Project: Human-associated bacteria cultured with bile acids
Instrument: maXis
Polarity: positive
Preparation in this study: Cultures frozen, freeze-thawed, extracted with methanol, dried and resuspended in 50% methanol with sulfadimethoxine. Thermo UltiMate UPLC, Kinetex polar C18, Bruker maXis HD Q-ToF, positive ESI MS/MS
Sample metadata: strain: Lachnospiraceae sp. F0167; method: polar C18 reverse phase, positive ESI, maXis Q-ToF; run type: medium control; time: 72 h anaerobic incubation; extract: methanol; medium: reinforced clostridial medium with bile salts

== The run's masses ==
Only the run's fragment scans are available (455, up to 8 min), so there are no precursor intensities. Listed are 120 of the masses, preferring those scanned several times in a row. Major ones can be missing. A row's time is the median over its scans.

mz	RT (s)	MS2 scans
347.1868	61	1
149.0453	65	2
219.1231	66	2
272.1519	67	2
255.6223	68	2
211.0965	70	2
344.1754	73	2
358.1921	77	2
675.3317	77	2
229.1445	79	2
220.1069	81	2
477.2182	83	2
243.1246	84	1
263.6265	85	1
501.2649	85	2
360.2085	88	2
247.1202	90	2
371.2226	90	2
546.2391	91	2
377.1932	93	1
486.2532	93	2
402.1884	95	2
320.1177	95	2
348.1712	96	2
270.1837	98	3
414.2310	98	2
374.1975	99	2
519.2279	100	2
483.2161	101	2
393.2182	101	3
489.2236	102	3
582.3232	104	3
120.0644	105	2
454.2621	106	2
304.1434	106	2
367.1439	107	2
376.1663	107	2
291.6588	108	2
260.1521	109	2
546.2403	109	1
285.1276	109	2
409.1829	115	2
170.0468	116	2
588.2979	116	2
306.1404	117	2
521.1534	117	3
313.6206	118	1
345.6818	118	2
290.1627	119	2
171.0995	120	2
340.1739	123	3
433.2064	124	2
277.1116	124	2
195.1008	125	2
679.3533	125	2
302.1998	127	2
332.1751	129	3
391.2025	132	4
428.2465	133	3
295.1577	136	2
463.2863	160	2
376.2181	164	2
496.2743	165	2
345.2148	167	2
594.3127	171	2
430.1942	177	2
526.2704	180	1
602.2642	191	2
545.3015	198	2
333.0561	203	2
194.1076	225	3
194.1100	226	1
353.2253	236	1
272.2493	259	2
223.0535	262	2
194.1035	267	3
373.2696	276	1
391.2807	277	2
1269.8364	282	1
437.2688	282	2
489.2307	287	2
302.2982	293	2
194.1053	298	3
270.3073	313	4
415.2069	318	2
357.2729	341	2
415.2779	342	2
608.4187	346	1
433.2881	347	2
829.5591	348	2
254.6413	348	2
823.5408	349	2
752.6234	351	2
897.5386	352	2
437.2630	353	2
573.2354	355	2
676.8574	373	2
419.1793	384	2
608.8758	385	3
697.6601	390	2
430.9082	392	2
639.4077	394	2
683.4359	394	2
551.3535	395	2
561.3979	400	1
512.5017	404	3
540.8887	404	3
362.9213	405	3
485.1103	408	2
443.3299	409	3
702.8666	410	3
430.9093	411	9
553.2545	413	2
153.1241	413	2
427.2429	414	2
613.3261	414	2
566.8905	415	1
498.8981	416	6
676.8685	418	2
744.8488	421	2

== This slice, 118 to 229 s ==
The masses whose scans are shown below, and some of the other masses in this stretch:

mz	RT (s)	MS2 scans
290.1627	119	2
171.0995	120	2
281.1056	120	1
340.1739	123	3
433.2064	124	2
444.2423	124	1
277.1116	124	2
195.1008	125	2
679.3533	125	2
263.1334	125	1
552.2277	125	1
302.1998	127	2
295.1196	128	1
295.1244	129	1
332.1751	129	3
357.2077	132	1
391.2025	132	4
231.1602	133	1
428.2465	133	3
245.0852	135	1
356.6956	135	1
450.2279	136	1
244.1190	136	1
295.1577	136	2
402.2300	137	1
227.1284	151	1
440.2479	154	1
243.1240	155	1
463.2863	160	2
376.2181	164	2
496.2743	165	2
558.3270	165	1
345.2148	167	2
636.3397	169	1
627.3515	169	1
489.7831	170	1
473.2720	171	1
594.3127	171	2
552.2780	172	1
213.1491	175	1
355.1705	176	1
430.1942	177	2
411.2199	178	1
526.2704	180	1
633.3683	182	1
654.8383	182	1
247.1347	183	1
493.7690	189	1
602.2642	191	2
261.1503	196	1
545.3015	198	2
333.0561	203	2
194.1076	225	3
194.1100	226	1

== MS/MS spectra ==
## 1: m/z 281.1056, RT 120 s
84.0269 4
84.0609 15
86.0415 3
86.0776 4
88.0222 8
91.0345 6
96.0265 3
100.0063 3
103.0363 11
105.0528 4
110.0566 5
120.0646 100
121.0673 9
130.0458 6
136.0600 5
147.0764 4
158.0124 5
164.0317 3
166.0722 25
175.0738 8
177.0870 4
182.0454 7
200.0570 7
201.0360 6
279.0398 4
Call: Reads as magnesium adduct ion (MgC11H19N3O2S+). (p = 0.56)

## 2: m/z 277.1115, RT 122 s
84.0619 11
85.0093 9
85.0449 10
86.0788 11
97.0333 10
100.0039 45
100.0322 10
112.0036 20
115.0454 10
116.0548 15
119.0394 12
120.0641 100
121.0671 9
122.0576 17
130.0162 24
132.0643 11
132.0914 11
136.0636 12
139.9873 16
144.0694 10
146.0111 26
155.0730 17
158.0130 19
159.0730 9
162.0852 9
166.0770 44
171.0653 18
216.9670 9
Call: Formula: undetermined. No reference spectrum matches.

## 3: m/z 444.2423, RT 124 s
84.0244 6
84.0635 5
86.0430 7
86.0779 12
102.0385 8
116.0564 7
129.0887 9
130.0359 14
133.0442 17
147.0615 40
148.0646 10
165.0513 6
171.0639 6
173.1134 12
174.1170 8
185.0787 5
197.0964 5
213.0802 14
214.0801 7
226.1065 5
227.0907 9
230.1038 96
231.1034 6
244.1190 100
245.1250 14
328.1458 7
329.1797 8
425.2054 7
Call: Ion formula probably C19H34N5O7+. This scan alone may not settle the call. (p = 0.58).
Annotated peaks: 165.0513 C4H9N2O5+; 197.0964 C14H13O+; 226.1065 C11H16NO4+; 227.0907 C11H15O5+; 230.1038 C11H12N5O+

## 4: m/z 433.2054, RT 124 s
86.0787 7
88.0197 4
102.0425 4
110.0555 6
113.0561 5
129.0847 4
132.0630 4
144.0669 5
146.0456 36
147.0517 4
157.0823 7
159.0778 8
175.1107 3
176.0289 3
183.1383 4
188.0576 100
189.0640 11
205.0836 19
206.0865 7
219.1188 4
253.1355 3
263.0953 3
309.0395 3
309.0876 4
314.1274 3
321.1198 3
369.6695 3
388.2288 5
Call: Ion formula probably C21H29N4O6+. This scan alone may not settle the call. (p = 0.63).
Annotated peaks: 146.0456 C5H8NO4+; 188.0576 C10H8N2O2+•; 205.0836 C10H11N3O2+•

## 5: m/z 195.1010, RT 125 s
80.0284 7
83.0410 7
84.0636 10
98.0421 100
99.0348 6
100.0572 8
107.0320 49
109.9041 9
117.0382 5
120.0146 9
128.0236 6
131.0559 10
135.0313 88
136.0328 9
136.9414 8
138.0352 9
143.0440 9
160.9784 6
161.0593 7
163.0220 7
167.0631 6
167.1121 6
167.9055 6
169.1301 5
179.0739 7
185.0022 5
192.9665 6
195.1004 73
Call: Ion formula probably C11H15O3+. This scan alone may not settle the call. Some main peaks are unassigned, so the spectrum may be mixed.

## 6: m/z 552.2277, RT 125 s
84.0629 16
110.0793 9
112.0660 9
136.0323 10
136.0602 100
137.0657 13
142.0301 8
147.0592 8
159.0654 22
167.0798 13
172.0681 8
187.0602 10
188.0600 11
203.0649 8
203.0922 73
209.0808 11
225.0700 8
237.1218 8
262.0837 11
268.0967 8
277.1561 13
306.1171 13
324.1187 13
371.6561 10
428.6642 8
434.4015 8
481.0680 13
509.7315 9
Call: Likely formula C24H33N5O10 ([M+H]+, ion C24H34N5O10+). This scan alone may not settle the call. (p = 0.76).
Annotated peaks: 136.0602 C4H10NO4+; 159.0654 C7H11O4+; 187.0602 C8H11O5+; 209.0808 C11H13O4+; 268.0967 C16H14NO3+; 277.1561 C15H21N2O3+; 324.1187 C14H18N3O6+

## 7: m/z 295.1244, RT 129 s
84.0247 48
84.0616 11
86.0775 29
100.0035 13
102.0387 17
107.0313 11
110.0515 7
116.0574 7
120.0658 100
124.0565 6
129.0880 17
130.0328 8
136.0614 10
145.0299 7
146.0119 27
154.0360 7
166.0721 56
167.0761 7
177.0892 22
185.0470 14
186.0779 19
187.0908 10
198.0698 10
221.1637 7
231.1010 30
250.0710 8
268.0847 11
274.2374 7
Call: By mass alone: 120.0658 C4H10NO3+, 100.0035 C3H2NO3+. Formula: undetermined. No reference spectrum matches.

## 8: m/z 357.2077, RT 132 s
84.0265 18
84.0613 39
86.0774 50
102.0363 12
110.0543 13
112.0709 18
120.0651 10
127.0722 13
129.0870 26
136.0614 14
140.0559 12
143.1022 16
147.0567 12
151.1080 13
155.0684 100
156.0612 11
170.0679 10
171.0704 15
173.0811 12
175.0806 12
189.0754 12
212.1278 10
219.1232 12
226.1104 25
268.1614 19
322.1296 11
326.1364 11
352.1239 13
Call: By mass alone: 120.0651 C4H10NO3+. Formula: undetermined. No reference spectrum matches.

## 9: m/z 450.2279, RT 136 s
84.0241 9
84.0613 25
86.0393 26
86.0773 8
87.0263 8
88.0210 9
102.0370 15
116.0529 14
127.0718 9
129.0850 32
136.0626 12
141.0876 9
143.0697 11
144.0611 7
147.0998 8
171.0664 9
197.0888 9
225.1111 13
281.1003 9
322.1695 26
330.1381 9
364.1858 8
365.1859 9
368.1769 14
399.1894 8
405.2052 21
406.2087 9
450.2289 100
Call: Mass differences fit CH3NO to 405.2052. Formula: undetermined. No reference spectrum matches.

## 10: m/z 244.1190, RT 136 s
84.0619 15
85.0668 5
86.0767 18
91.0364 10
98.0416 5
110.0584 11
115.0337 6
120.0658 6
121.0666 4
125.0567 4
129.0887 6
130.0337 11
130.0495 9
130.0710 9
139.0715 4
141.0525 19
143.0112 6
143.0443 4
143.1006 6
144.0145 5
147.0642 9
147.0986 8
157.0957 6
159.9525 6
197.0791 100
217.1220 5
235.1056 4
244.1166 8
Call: By mass alone: 130.0495 C5H8NO3+, 120.0658 C4H10NO3+. Formula: undetermined. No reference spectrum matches.

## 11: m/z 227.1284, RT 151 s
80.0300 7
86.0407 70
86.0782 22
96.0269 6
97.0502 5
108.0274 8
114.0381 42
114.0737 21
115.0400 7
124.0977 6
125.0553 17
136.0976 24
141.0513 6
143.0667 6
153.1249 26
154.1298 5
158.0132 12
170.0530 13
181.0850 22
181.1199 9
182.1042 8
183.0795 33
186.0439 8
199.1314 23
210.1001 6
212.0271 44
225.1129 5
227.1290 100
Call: By mass alone: 97.0502 C3H5N4+. Formula: undetermined. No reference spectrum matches.

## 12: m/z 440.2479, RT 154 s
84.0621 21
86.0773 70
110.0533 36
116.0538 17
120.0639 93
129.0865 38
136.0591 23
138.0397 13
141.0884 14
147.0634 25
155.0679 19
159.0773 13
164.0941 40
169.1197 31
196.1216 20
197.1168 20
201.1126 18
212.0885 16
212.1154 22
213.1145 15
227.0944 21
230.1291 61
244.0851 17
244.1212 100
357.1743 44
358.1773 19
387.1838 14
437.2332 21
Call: Formula: undetermined. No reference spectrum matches.

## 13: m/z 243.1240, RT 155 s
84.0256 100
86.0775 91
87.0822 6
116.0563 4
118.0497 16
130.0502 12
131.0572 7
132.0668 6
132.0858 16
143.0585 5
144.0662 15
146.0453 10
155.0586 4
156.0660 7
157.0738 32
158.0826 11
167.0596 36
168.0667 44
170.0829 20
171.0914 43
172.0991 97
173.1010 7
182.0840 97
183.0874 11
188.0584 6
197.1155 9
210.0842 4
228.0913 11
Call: By mass alone: 171.0914 C11H11N2+. Formula: undetermined. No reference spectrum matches.

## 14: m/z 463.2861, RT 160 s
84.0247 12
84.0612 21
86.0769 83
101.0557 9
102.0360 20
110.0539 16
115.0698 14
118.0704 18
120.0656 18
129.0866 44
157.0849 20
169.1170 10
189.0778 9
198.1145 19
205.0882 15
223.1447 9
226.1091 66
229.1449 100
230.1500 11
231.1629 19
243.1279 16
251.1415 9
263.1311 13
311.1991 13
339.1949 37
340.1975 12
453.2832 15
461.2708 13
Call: By mass alone: 120.0656 C4H10NO3+. Formula: undetermined. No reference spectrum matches.

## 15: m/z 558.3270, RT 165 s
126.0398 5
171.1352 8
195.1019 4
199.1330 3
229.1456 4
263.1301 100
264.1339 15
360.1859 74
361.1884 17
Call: Ion formula probably C29H44N5O6+. This scan alone may not settle the call. (p = 0.77).
Annotated peaks: 126.0398 C2H8NO5+; 263.1301 C16H15N4+; 360.1859 C14H26N5O6+ (C15H18 lost)

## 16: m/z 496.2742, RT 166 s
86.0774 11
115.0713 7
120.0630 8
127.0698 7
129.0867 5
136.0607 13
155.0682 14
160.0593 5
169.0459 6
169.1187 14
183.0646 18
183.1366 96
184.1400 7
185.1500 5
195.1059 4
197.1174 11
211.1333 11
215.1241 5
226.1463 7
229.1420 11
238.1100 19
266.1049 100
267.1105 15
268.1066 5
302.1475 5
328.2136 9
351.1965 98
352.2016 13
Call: Ion formula probably C23H38N5O7+. This scan alone may not settle the call. (p = 0.58).
Annotated peaks: 136.0607 C4H10NO4+; 155.0682 C6H9N3O2+•; 169.0459 C3H9N2O6+; 183.0646 C9H11O4+; 197.1174 C11H17O3+; 211.1333 C12H19O3+

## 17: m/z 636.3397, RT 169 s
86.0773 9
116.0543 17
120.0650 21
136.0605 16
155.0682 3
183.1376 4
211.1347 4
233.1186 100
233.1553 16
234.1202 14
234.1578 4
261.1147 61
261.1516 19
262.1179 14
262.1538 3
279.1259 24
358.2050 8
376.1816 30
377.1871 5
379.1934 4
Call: Likely formula C34H45N5O7 ([M+H]+, ion C34H46N5O7+). This scan alone may not settle the call. (p = 0.88).
Annotated peaks: 120.0650 C4H10NO3+; 136.0605 C4H10NO4+; 183.1376 C11H19O2+; 233.1186 C17H15N+•; 261.1516 C19H19N+•; 279.1259 C18H17NO2+•; 376.1816 C14H26N5O7+

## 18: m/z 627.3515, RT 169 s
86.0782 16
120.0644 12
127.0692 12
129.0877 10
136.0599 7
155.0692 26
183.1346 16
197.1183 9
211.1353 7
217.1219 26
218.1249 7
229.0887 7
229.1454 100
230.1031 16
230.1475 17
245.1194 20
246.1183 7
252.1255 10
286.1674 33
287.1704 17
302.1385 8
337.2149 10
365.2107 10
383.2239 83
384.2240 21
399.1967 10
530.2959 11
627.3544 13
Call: Tentatively Isoleucine, L-prolyl-phenylalanyl-prolylglycyl-prolyl-, CCC(C)C(NC(=O)C1CCCN1C(=O)CNC(=O)C1CCCN1C(=O)C(Cc1ccccc1)NC(=O)C1CCCN1)C(=O)O or a related isomer (C32H46N6O7, [M+H]+). This scan alone may not settle the call. (p = 0.57).
Annotated peaks: 136.0599 C4H10NO4+; 183.1346 C7H15N6+; 197.1183 C11H17O3+; 217.1219 C14H17O2+; 229.1454 C13H17N4+; 246.1183 C8H16N5O4+; 287.1704 C12H23N4O4+; 365.2107 C24H29O3+; 384.2240 C17H30N5O5+; 399.1967 C16H27N6O6+; 530.2959 C27H40N5O6+ (C5H7NO lost); 627.3544 precursor

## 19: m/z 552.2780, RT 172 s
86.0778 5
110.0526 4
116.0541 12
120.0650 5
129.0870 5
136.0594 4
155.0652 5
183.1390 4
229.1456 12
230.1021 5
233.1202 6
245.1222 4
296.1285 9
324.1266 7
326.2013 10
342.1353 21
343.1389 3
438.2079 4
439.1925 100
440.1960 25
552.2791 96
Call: Likely formula C27H39N5O6 ([M+Na]+, ion C27H39N5NaO6+). This scan alone may not settle the call. (p = 0.85).
Annotated peaks: 120.0650 C4H10NO3+; 229.1456 C13H17N4+; 296.1285 C18H18NO3+; 324.1266 C11H19N5NaO5+; 342.1353 C19H20NO5+; 439.1925 C21H28N4NaO5+ (C6H11NO lost); 552.2791 precursor
Chance of each structure for C27H39N5O6 [M+Na]+: CCC(C)C(NC(=O)C1CCCN1C(=O)C(Cc1ccccc1)NC(=O)C1CCCN1C(=O)CN)C(=O)O (9%); CC(C)CC(NC(=O)C1CCCN1C(=O)C(Cc1ccccc1)NC(=O)C1CCCN1C(=O)CN)C(=O)O (4%); none of these (87%)

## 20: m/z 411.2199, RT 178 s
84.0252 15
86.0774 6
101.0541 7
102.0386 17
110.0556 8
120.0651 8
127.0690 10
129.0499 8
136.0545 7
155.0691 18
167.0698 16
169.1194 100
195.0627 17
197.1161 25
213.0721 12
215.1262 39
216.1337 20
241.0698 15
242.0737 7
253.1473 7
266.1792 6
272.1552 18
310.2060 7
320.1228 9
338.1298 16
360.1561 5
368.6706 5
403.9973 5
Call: Ion formula probably C23H28FN4O2+. This scan alone may not settle the call.

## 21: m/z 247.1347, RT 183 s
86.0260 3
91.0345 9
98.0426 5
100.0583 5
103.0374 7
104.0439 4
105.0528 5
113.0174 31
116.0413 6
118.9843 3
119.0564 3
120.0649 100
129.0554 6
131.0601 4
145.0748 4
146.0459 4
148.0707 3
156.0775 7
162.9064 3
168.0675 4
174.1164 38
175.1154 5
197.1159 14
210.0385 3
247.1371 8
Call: By mass alone: 129.0554 C6H9O3+. Formula: undetermined. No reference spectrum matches.

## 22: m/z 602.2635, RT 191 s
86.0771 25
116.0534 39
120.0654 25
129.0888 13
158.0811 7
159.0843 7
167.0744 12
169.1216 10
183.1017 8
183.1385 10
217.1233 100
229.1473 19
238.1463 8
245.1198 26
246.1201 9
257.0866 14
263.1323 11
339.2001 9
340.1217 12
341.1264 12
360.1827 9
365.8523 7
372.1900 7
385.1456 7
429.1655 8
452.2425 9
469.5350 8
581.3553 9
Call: Likely formula C29H39N5O7S ([M+H]+, ion C29H40N5O7S+). This scan alone may not settle the call. (p = 0.90).
Annotated peaks: 116.0534 C5H10NS+; 120.0654 C4H10NO3+; 158.0811 C7H12NO3+; 159.0843 C8H15OS+; 167.0744 C6H15O3S+; 169.1216 C10H17O2+; 183.1017 C10H15O3+; 183.1385 C11H19O2+; 217.1233 C14H17O2+; 229.1473 C10H21N4S+; 238.1463 C10H24NO3S+; 245.1198 C12H21O3S+; 246.1201 C8H16N5O4+; 385.1456 C22H25O4S+
Chance of each structure for C29H39N5O7S [M+H]+: CSCCC(NC(=O)C1CCC(=O)N1)C(=O)N1CCCC1C(=O)NC(Cc1ccccc1)C(=O)N1CCCC1C(=O)O (in silico) (20%); none of these (80%)

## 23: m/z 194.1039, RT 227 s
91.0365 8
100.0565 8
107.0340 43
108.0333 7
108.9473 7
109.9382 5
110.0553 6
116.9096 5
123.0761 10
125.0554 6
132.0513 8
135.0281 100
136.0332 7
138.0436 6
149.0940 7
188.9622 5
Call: Ion formula probably C8H12N5O+. This scan alone may not settle the call. Some main peaks are unassigned, so the spectrum may be mixed.

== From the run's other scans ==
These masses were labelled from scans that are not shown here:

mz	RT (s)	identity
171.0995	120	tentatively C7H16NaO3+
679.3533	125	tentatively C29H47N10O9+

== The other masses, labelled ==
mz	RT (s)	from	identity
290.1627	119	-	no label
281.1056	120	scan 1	probably a magnesium adduct ion
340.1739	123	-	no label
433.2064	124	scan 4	tentatively C21H29N4O6+
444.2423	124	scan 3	tentatively C19H34N5O7+
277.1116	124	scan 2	no label
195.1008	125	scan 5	tentatively C11H15O3+ (the spectrum may be mixed)
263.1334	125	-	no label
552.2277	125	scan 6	probably C24H33N5O10 [M+H]+
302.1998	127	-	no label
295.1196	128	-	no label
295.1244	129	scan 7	no label
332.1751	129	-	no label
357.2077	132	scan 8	no label
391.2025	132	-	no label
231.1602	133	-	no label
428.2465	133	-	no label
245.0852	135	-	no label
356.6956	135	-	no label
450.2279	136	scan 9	no label
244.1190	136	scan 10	no label
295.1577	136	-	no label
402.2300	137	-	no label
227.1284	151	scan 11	no label
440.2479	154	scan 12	no label
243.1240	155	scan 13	no label
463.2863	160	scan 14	no label
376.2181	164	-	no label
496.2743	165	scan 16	tentatively C23H38N5O7+
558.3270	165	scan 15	tentatively C29H44N5O6+
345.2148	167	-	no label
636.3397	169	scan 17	probably C34H45N5O7 [M+H]+
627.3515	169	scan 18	tentatively Isoleucine, L-prolyl-phenylalanyl-prolylglycyl-prolyl- or an isomer, C32H46N6O7 [M+H]+
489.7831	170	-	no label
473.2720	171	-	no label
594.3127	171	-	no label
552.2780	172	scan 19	probably C27H39N5O6 [M+Na]+
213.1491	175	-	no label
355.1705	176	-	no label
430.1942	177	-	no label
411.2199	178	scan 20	tentatively C23H28FN4O2+
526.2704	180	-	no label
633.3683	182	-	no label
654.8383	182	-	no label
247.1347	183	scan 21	no label
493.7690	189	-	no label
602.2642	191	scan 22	probably C29H39N5O7S [M+H]+
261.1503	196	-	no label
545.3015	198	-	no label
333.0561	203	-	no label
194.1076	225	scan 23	tentatively C8H12N5O+ (the spectrum may be mixed)
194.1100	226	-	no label